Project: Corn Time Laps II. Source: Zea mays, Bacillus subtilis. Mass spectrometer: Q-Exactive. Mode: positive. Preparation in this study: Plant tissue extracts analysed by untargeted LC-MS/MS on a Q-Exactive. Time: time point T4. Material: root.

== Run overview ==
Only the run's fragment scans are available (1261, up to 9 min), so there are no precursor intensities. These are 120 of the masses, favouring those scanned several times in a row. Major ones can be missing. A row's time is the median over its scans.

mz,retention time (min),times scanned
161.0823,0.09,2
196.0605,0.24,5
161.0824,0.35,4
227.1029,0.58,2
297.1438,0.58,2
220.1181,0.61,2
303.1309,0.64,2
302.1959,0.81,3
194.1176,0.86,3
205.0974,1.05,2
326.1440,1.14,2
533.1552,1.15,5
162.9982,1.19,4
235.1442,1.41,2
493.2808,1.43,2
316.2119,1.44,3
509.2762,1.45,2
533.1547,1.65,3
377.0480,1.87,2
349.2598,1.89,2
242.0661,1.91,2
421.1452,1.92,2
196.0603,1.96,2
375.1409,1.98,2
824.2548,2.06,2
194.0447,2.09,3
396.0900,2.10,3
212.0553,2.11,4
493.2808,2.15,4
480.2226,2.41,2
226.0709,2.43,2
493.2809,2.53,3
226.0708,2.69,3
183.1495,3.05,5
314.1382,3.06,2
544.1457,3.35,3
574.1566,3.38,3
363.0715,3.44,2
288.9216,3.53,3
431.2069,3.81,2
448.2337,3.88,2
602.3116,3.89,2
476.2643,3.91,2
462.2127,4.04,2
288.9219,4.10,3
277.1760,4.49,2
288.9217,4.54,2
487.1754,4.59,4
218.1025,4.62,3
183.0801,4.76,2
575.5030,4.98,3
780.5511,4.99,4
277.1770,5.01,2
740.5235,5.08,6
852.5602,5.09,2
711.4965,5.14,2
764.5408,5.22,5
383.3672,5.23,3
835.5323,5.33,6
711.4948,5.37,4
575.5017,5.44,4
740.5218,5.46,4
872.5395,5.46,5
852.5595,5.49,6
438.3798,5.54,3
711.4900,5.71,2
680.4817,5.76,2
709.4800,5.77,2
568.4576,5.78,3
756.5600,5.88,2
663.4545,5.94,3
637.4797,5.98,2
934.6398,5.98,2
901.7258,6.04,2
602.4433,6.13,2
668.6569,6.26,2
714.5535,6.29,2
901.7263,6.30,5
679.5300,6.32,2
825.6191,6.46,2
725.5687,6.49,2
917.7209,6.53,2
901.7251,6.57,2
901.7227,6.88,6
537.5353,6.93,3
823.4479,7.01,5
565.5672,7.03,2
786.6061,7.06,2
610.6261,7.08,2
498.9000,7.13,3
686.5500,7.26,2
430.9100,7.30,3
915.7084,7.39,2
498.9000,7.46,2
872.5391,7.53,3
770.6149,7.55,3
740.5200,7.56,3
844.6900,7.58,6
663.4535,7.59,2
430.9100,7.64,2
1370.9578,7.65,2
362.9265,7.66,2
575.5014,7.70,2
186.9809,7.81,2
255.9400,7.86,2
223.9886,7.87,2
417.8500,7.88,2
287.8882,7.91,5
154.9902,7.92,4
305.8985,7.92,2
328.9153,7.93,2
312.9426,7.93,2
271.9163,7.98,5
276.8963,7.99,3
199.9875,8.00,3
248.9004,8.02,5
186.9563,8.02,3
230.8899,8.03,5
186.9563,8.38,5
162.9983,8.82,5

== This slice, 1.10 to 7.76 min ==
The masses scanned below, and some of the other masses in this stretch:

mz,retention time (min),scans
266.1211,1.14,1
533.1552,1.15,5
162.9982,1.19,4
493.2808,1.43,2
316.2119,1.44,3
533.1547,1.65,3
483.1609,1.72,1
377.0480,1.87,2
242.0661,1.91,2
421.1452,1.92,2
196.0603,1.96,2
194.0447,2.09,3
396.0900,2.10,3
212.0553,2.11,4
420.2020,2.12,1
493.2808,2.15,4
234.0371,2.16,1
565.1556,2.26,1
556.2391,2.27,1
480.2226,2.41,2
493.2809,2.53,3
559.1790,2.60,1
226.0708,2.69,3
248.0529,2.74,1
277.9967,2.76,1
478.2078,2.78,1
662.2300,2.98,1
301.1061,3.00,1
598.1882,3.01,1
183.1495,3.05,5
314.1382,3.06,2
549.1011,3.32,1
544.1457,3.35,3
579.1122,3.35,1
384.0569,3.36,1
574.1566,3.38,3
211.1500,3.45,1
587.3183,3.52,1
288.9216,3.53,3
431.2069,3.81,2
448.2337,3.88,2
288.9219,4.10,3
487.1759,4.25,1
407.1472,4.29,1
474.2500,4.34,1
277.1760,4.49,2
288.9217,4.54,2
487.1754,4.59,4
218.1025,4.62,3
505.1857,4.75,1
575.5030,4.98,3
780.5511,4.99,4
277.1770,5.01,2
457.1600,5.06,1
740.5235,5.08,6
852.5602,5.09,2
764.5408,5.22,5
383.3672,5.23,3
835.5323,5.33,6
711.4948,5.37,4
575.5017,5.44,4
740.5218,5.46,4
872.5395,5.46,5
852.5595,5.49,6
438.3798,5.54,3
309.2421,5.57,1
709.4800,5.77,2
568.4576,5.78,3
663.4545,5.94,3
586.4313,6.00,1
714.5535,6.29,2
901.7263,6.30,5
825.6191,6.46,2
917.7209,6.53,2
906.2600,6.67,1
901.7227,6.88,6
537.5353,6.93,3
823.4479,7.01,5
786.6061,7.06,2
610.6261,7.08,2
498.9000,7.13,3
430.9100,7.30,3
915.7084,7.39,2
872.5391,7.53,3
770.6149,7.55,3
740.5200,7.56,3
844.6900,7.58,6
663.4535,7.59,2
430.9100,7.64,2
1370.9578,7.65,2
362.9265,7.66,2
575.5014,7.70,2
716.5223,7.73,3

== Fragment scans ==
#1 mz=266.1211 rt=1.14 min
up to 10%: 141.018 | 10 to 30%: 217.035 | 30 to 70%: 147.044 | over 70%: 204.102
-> Ranked ion formulas (unconfirmed): C14H20NO2S+ 0.56. If right, neutral C14H19NO2S, [M+H]+. Under C14H20NO2S+: assigned product ions: 204.102 C12H14NO2+, 147.044 C9H7O2+.

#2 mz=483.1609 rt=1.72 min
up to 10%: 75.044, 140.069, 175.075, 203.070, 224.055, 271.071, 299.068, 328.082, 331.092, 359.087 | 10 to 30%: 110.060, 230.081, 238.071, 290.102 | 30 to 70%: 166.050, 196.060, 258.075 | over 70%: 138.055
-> Ion formula probably C21H27N2O11+. Confidence 0.62.
Assigned peaks:
m/z 75.044 C3H7O2+
m/z 110.060 C6H8NO+
m/z 138.055 C7H8NO2+
m/z 166.050 C8H8NO3+
m/z 175.075 C11H11O2+
m/z 196.060 C9H10NO4+
m/z 203.070 C12H11O3+
m/z 224.055 C10H10NO5+
m/z 230.081 C13H12NO3+
m/z 238.071 C11H12NO5+
m/z 258.075 C14H12NO4+
m/z 271.071 C14H11N2O4+
m/z 290.102 C15H16NO5+ (loss of C6H11NO6)
m/z 331.092 C16H15N2O6+ (loss of C5H12O5)

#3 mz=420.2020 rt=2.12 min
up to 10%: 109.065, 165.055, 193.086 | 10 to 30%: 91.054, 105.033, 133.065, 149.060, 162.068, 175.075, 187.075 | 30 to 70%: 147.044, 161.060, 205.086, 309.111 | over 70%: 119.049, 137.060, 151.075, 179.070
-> Ion formula probably C22H30NO7+. Confidence 0.81.
Assigned peaks:
m/z 91.054 C7H7+
m/z 105.033 C7H5O+
m/z 109.065 C7H9O+
m/z 119.049 C8H7O+
m/z 133.065 C9H9O+
m/z 137.060 C8H9O2+
m/z 147.044 C9H7O2+
m/z 149.060 C9H9O2+
m/z 151.075 C9H11O2+
m/z 161.060 C10H9O2+
m/z 162.068 C10H10O2+•
m/z 165.055 C9H9O3+
m/z 175.075 C11H11O2+
m/z 179.070 C10H11O3+
m/z 187.075 C12H11O2+
m/z 193.086 C11H13O3+
m/z 205.086 C12H13O3+
m/z 309.111 C19H17O4+

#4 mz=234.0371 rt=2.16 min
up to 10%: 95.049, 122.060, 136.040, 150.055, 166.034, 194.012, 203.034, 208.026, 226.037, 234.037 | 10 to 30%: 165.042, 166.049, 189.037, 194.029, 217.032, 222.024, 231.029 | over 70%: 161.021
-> [M+Na]+ of C9H9NO5, probably DIMBOA, COc1ccc2c(c1)OC(O)C(=O)N2O. This ion alone may not settle the call. Confidence 0.75.
Assigned peaks:
m/z 95.049 C6H7O+ (loss of C3H2NNaO4)
m/z 122.060 C7H8NO+ (loss of C2HNaO4)
m/z 150.055 C8H8NO2+ (loss of CHNaO3)
m/z 161.021 C7H6NaO3+ (loss of C2H3NO2)
m/z 165.042 C8H7NO3+•
m/z 166.049 C8H8NO3+ (loss of CHNaO2)
m/z 234.037 precursor

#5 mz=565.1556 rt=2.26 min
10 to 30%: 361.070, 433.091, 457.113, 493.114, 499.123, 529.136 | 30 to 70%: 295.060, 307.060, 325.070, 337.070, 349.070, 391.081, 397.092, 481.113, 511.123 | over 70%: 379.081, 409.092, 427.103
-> Composition C26H29O14+; not identified further. Confidence 1.00. Likely class: Flavonoids.
Assigned peaks:
m/z 295.060 C17H11O5+
m/z 307.060 C18H11O5+
m/z 325.070 C18H13O6+
m/z 337.070 C19H13O6+
m/z 397.092 C21H17O8+ (loss of C5H12O6)
m/z 427.103 C22H19O9+ (loss of C4H10O5)
m/z 433.091 C24H17O8+
m/z 457.113 C23H21O10+ (loss of C3H8O4)
m/z 481.113 C25H21O10+
m/z 493.114 C26H21O10+
m/z 499.123 C25H23O11+
m/z 511.123 C26H23O11+ (loss of 3 H2O)
m/z 529.136 C26H25O12+ (loss of 2 H2O)

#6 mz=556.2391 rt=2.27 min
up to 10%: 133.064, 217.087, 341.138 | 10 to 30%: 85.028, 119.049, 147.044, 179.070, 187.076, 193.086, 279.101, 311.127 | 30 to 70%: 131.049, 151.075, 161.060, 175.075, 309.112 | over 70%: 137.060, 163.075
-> Tentatively COc1cc(C(OC2OC(CO)C(O)C(O)C2O)C(CO)Oc2ccc(C=CCO)cc2OC)ccc1O or a related isomer (C26H34O12, [M+NH4]+). Confidence 0.53.
Assigned peaks:
m/z 85.028 C4H5O2+
m/z 119.049 C8H7O+
m/z 131.049 C9H7O+
m/z 133.064 C9H9O+
m/z 137.060 C8H9O2+
m/z 147.044 C9H7O2+
m/z 151.075 C9H11O2+
m/z 161.060 C10H9O2+
m/z 163.075 C10H11O2+
m/z 175.075 C11H11O2+
m/z 179.070 C10H11O3+
m/z 187.076 C12H11O2+
m/z 193.086 C11H13O3+
m/z 217.087 C13H13O3+
m/z 279.101 C18H15O3+

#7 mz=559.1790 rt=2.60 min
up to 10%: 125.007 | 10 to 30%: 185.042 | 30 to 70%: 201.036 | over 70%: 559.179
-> Ion formula probably C26H32NaO12+. Confidence 0.64.
Assigned peaks:
m/z 185.042 C6H10NaO5+
m/z 201.036 C6H10NaO6+
m/z 559.179 precursor

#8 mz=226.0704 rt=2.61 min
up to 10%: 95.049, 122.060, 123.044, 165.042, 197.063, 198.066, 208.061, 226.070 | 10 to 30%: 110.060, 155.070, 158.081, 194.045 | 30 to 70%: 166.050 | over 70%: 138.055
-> Tentatively HDMBOA, COc1ccc2c(c1)OC(O)C(=O)N2OC (C10H11NO5, [M+H]+). Confidence 0.65.
Candidates for C10H11NO5 [M+H]+, with the chance of each:
0.65 HDMBOA, COc1ccc2c(c1)OC(O)C(=O)N2OC
0.03 COC(=O)C(=O)Nc1cc(OC)ccc1O (in silico)
0.32 not listed
Assigned peaks:
m/z 110.060 C6H8NO+ (loss of C4H4O4)
m/z 123.044 C7H7O2+ (loss of C3H5NO3)
m/z 138.055 C7H8NO2+ (loss of C3H4O3)
m/z 155.070 C8H11O3+ (loss of C2HNO2)
m/z 166.050 C8H8NO3+ (loss of C2H4O2)
m/z 194.045 C9H8NO4+ (loss of CH4O)
m/z 208.061 C10H10NO4+ (loss of H2O)
m/z 226.070 precursor

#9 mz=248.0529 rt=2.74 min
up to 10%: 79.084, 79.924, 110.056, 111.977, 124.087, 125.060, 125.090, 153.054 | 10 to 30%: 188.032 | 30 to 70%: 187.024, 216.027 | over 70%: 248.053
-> Elutes with scan 8, and the two masses fit one molecule, C10H11NO5, as [M+H]+ there and [M+Na]+ here. Tentatively HDMBOA, COc1ccc2c(c1)OC(O)C(=O)N2OC (C10H11NO5, [M+Na]+). This ion alone may not settle the call. Confidence 0.61.
Assigned peaks:
m/z 125.060 C7H9O2+ (loss of C3H2NNaO3)
m/z 153.054 C8H9O3+ (loss of C2H2NNaO2)
m/z 187.024 C8H6NNaO3+•
m/z 188.032 C8H7NNaO3+ (loss of C2H4O2)
m/z 216.027 C9H7NNaO4+ (loss of CH4O)
m/z 248.053 precursor

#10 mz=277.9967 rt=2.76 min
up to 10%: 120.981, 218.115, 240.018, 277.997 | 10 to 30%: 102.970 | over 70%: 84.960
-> Reads as inorganic or metal-containing ion. A better scan would help confirm this. Confidence 0.78.

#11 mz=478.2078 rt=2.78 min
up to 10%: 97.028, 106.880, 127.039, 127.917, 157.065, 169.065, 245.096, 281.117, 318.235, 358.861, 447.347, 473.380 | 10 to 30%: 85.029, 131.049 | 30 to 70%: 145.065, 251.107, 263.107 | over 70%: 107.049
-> Fragments with one fitting formula: 97.028 C5H5O2+, 85.029 C4H5O2+.

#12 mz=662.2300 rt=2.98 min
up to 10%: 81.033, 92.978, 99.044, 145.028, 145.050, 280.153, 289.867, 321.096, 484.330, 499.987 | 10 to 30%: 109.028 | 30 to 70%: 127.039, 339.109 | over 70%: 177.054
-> Tentatively COc1cc(C=CC(=O)OC2C(O)C(CO)OC2(COC(C)=O)OC2OC(COC(C)=O)C(O)C(O)C2OC(C)=O)ccc1O or a related isomer (C28H36O17, [M+NH4]+). Confidence 0.52. Likely class: Carboxylic acids and derivatives.
Assigned peaks:
m/z 81.033 C5H5O+
m/z 99.044 C5H7O2+
m/z 109.028 C6H5O2+
m/z 127.039 C6H7O3+
m/z 145.028 C9H5O2+
m/z 145.050 C6H9O4+
m/z 177.054 C10H9O3+
m/z 280.153 C15H22NO4+
m/z 321.096 C16H17O7+
m/z 339.109 C16H19O8+

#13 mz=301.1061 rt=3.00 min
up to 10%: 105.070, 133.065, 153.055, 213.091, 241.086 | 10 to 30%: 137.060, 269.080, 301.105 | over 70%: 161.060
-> Mass differences fit CH4O to 269.080. Ranked ion formulas (unconfirmed): C17H17O5+ 0.66. If right, neutral C17H16O5, [M+H]+. Under C17H17O5+: assigned product ions: 269.080 C16H13O4+, 241.086 C15H13O3+, 161.060 C10H9O2+, 137.060 C8H9O2+, 133.065 C9H9O+, 105.070 C8H9+. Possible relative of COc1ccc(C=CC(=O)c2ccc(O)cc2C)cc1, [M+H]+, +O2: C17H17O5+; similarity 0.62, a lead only.

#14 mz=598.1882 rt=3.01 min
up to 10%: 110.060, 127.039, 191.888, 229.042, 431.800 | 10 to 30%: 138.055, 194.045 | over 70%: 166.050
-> Ranked ion formulas (unconfirmed): C25H32N3O14+ 0.55; C37H28NO7+ 0.12; C28H33NNaO12+ 0.09. If right, neutral C25H31N3O14, [M+H]+. Under C25H32N3O14+: fragments: 194.045 C9H8NO4+, 166.050 C8H8NO3+, 138.055 C7H8NO2+, 127.039 C6H7O3+.

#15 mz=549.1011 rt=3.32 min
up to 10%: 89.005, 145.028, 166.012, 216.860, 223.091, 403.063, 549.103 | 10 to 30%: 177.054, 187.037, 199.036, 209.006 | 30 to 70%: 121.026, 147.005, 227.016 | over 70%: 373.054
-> Likely formula C26H22O12 ([M+Na]+, ion C26H22NaO12+). Confidence 0.75.
Assigned peaks:
m/z 121.026 C5H6NaO2+
m/z 145.028 C9H5O2+
m/z 147.005 C6H4NaO3+
m/z 177.054 C10H9O3+
m/z 187.037 C9H8NaO3+
m/z 199.036 C10H8NaO3+
m/z 209.006 C7H6NaO6+
m/z 227.016 C7H8NaO7+
m/z 403.063 C17H16NaO10+ (loss of C9H6O2)
m/z 549.103 precursor

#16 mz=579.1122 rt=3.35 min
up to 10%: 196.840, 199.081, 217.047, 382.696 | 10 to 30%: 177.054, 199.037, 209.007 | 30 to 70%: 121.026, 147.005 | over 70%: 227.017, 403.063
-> Ion formula probably C27H24NaO13+. Confidence 0.51.
Assigned peaks:
m/z 121.026 C5H6NaO2+
m/z 147.005 C6H4NaO3+
m/z 177.054 C10H9O3+
m/z 199.037 C10H8NaO3+
m/z 209.007 C9H5O6+
m/z 217.047 C10H10NaO4+
m/z 227.017 C7H8NaO7+
m/z 403.063 C17H16NaO10+ (loss of C10H8O3)

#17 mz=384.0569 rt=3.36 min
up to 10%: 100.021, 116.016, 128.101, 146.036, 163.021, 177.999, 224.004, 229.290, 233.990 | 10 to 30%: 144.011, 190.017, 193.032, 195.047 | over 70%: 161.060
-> Ion formula probably C16H18NO6S2+. Confidence 0.66.
Assigned peaks:
m/z 144.011 C5H6NO2S+
m/z 161.060 C10H9O2+
m/z 163.021 C9H7OS+
m/z 190.017 C6H8NO4S+ (loss of C10H10O2S)
m/z 193.032 C10H9O2S+ (loss of C6H9NO4S)
m/z 195.047 C10H11O2S+ (loss of C6H7NO4S)
m/z 224.004 C6H10NO4S2+ (loss of C10H8O2)

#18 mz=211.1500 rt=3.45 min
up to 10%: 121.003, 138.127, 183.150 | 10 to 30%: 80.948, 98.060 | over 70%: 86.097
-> No annotation.

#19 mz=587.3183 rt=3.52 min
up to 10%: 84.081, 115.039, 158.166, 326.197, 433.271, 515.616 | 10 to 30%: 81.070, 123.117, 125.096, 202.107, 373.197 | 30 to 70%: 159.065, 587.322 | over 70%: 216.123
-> Fragments with one fitting formula: 123.117 C9H15+, 115.039 C5H7O3+, 84.081 C5H10N+, 81.070 C6H9+. Ranked ion formulas (unconfirmed): C28H47N2O11+ 0.25.

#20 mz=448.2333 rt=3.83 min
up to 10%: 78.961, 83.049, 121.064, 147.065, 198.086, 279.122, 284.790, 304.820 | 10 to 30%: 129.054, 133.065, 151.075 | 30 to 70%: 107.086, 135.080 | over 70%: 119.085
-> Likely formula C24H30O7 ([M+NH4]+, ion C24H34NO7+). Confidence 0.77.
Assigned peaks:
m/z 107.086 C8H11+
m/z 119.085 C9H11+
m/z 129.054 C6H9O3+
m/z 133.065 C9H9O+
m/z 135.080 C9H11O+
m/z 151.075 C9H11O2+
m/z 279.122 C15H19O5+ (loss of C9H15NO2)

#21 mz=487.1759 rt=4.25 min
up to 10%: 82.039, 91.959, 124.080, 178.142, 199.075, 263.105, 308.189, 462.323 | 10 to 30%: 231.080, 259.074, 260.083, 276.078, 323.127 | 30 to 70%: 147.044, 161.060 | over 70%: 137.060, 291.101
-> Likely formula C29H26O7 ([M+H]+, ion C29H27O7+). Confidence 0.86.
Assigned peaks:
m/z 137.060 C8H9O2+
m/z 147.044 C9H7O2+
m/z 161.060 C10H9O2+
m/z 199.075 C13H11O2+
m/z 231.080 C17H11O+
m/z 259.074 C18H11O2+
m/z 260.083 C18H12O2+•
m/z 263.105 C18H15O2+
m/z 276.078 C18H12O3+•
m/z 291.101 C19H15O3+ (loss of C10H12O4)
m/z 323.127 C20H19O4+ (loss of C9H8O3)

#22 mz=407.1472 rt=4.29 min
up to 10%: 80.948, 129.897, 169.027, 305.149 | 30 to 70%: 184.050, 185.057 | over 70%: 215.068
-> Ranked ion formulas (unconfirmed): C22H24NaO6+ 0.36.

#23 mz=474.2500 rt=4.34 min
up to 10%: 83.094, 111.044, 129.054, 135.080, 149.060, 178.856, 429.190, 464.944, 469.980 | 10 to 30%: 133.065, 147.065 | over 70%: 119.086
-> Fragments with one fitting formula: 119.086 C9H11+. Ranked ion formulas (unconfirmed): C26H36NO7+ 0.41. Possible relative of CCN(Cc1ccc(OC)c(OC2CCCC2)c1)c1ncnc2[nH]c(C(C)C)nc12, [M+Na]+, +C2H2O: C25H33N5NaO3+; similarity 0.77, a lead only.

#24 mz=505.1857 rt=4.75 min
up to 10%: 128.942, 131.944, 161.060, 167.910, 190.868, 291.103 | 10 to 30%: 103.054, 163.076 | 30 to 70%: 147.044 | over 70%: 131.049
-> Ion formula probably C29H29O8+. This ion alone may not settle the call. Confidence 0.86.
Assigned peaks:
m/z 103.054 C8H7+
m/z 131.049 C9H7O+
m/z 147.044 C9H7O2+
m/z 161.060 C10H9O2+
m/z 163.076 C10H11O2+
m/z 291.103 C19H15O3+

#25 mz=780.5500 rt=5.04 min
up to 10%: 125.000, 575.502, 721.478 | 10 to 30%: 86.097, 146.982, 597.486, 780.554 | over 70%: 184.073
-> Probably PC 36:5, C44H78NO8P, as [M+H]+. Confidence 0.82.
Assigned peaks:
m/z 86.097 C5H12N+
m/z 125.000 C2H6O4P+
m/z 184.073 C5H15NO4P+
m/z 721.478 C41H70O8P+ (loss of C3H9N)
m/z 780.554 precursor

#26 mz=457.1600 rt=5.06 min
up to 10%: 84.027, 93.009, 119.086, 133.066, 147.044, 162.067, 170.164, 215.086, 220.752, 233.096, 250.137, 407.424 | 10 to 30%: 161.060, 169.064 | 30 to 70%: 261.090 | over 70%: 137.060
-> Ranked ion formulas (unconfirmed): C23H25N2O8+ 0.45.

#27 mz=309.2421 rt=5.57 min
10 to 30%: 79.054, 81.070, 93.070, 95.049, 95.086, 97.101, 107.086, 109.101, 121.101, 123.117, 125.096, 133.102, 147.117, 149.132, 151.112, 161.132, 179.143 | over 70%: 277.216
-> Probably FA 18:3;O methyl ester, C19H32O3, as [M+H]+. Confidence 0.75.
Assigned peaks:
m/z 79.054 C6H7+
m/z 81.070 C6H9+
m/z 93.070 C7H9+
m/z 95.049 C6H7O+
m/z 95.086 C7H11+
m/z 97.101 C7H13+
m/z 107.086 C8H11+
m/z 109.101 C8H13+
m/z 121.101 C9H13+ (loss of C10H20O3)
m/z 123.117 C9H15+ (loss of C10H18O3)
m/z 125.096 C8H13O+ (loss of C11H20O2)
m/z 133.102 C10H13+ (loss of C9H20O3)
m/z 147.117 C11H15+ (loss of C8H18O3)
m/z 149.132 C11H17+ (loss of C8H16O3)
m/z 151.112 C10H15O+ (loss of C9H18O2)
m/z 161.132 C12H17+ (loss of C7H16O3)
m/z 179.143 C12H19O+ (loss of C7H14O2)
m/z 277.216 C18H29O2+ (loss of CH4O)

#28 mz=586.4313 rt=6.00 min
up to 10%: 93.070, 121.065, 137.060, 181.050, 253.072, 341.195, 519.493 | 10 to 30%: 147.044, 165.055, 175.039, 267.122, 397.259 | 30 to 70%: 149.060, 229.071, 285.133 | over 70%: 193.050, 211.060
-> Likely formula C32H56O8 ([M+NH4]+, ion C32H60NO8+). Confidence 0.72.
Assigned peaks:
m/z 121.065 C8H9O+
m/z 137.060 C8H9O2+
m/z 147.044 C9H7O2+
m/z 149.060 C9H9O2+
m/z 165.055 C9H9O3+
m/z 175.039 C10H7O3+
m/z 193.050 C10H9O4+
m/z 211.060 C10H11O5+
m/z 229.071 C10H13O6+
m/z 267.122 C14H19O5+
m/z 285.133 C14H21O6+
m/z 397.259 C22H37O6+ (loss of C10H23NO2)

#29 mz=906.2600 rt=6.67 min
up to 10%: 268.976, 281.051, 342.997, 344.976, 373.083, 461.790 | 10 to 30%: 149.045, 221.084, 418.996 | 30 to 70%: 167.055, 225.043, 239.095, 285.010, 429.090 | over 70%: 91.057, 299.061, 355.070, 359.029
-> Reads as siloxane background ion. Confidence 0.95.

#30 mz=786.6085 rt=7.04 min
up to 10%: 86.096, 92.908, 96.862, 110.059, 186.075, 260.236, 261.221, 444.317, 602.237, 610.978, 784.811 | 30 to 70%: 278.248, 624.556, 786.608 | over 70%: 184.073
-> Mass differences fit C6H10O5 to 624.556. Fragments with one fitting formula: 86.096 C5H12N+.

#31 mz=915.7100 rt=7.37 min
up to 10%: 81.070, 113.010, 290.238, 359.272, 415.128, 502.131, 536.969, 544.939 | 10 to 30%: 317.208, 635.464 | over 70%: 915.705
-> Ion formula probably C57H96NaO7+.
Assigned peaks:
m/z 81.070 C6H9+
m/z 317.208 C18H30NaO3+
m/z 915.705 precursor

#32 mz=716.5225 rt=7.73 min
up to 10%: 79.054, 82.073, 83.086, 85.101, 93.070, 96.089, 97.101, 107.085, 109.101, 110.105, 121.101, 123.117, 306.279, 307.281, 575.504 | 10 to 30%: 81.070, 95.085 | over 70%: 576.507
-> Composition C39H75NO8P+; not identified further.

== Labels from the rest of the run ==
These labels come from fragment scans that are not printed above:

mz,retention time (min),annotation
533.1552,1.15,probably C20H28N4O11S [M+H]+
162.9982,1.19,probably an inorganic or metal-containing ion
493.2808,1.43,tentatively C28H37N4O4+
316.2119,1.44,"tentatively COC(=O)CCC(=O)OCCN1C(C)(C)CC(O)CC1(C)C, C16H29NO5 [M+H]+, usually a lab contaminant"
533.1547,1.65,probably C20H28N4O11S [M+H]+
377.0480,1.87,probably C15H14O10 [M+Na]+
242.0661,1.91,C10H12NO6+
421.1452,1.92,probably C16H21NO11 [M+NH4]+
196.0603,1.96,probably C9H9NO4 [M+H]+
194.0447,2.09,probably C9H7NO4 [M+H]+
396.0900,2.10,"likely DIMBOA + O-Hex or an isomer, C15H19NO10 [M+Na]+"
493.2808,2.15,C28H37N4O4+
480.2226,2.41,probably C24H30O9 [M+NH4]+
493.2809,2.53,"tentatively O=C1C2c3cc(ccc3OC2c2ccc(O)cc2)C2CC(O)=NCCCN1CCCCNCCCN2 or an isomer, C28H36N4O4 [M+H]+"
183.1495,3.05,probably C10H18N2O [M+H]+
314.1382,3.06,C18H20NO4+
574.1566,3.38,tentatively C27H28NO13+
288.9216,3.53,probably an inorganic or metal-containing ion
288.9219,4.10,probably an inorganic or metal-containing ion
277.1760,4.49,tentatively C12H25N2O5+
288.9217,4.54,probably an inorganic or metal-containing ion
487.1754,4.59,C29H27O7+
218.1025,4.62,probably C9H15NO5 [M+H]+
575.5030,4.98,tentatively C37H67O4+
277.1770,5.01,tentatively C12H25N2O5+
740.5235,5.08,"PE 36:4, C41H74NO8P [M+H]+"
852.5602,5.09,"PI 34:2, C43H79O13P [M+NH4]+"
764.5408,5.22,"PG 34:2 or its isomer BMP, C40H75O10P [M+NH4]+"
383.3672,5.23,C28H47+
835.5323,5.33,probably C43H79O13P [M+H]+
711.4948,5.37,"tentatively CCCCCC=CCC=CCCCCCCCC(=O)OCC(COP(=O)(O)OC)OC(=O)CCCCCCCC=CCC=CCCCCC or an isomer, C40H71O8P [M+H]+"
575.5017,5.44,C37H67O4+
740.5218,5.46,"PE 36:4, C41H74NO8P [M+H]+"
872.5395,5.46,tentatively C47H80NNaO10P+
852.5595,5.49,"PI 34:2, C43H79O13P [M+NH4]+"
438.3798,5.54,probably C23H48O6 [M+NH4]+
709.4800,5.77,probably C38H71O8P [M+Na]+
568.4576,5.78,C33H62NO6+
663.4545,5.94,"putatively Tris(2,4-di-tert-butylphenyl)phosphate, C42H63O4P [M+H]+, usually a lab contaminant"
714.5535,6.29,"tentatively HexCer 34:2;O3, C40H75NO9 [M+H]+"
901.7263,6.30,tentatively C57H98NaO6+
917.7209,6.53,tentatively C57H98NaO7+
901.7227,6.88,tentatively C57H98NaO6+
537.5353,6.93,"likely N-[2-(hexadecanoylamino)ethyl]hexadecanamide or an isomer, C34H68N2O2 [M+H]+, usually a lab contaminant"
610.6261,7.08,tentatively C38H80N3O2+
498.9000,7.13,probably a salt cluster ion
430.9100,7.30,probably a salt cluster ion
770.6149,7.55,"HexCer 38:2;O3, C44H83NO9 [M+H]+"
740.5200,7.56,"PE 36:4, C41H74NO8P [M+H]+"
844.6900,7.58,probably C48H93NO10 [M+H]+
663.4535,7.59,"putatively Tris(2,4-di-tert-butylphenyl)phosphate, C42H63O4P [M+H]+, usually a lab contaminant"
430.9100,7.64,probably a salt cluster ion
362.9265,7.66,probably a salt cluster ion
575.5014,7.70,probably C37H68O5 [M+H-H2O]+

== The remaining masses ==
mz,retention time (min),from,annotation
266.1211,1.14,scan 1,unassigned
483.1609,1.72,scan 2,tentatively C21H27N2O11+
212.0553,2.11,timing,probably [M+H]+ of the molecule that gives 234.0371 (likely DIMBOA)
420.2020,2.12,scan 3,tentatively C22H30NO7+
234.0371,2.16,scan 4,"likely DIMBOA, C9H9NO5 [M+Na]+"
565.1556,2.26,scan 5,C26H29O14+
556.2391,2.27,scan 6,"tentatively COc1cc(C(OC2OC(CO)C(O)C(O)C2O)C(CO)Oc2ccc(C=CCO)cc2OC)ccc1O or an isomer, C26H34O12 [M+NH4]+"
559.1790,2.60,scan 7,tentatively C26H32NaO12+
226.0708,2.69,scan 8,"tentatively HDMBOA, C10H11NO5 [M+H]+"
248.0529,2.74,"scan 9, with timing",probably [M+Na]+ of the molecule that gives 226.0708 (tentatively HDMBOA)
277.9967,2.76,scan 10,probably an inorganic or metal-containing ion
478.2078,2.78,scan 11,unassigned
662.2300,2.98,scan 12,"tentatively COc1cc(C=CC(=O)OC2C(O)C(CO)OC2(COC(C)=O)OC2OC(COC(C)=O)C(O)C(O)C2OC(C)=O)ccc1O or an isomer, C28H36O17 [M+NH4]+"
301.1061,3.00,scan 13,unassigned
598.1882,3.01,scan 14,unassigned
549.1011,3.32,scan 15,probably C26H22O12 [M+Na]+
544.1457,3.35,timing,probably [M+NH4]+ of the molecule that gives 549.1011 (C26H22O12)
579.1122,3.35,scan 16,tentatively C27H24NaO13+
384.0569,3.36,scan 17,tentatively C16H18NO6S2+
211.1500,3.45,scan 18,unassigned
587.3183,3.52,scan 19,unassigned
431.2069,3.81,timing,probably [M+H]+ of the molecule that gives 448.2337 (C24H30O7)
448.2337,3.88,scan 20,probably C24H30O7 [M+NH4]+
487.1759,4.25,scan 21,probably C29H26O7 [M+H]+
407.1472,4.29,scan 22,unassigned
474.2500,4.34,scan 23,unassigned
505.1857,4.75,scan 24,tentatively C29H29O8+
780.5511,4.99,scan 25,"likely PC 36:5, C44H78NO8P [M+H]+"
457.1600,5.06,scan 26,unassigned
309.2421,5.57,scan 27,"likely FA 18:3;O methyl ester, C19H32O3 [M+H]+"
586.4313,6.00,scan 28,probably C32H56O8 [M+NH4]+
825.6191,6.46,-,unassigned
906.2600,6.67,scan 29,probably a siloxane background ion
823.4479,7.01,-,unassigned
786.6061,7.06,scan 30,unassigned
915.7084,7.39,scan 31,tentatively C57H96NaO7+
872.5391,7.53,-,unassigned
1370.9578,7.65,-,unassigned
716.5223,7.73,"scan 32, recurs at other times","probably C39H75NO8P+ (perhaps background, or a peak's tail)"

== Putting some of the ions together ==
- At 2.16 min, 2 masses probably come from one molecule, likely DIMBOA (C9H9NO5): 234.0371 [M+Na]+ and 212.0553 [M+H]+.
- At 2.69 min, 2 masses probably come from one molecule, tentatively HDMBOA (C10H11NO5): 226.0708 [M+H]+ and 248.0529 [M+Na]+.
- At 3.32 min, 2 masses probably come from one molecule, C26H22O12: 549.1011 [M+Na]+ and 544.1457 [M+NH4]+.
- At 3.88 min, 2 masses probably come from one molecule, C24H30O7: 448.2337 [M+NH4]+ and 431.2069 [M+H]+.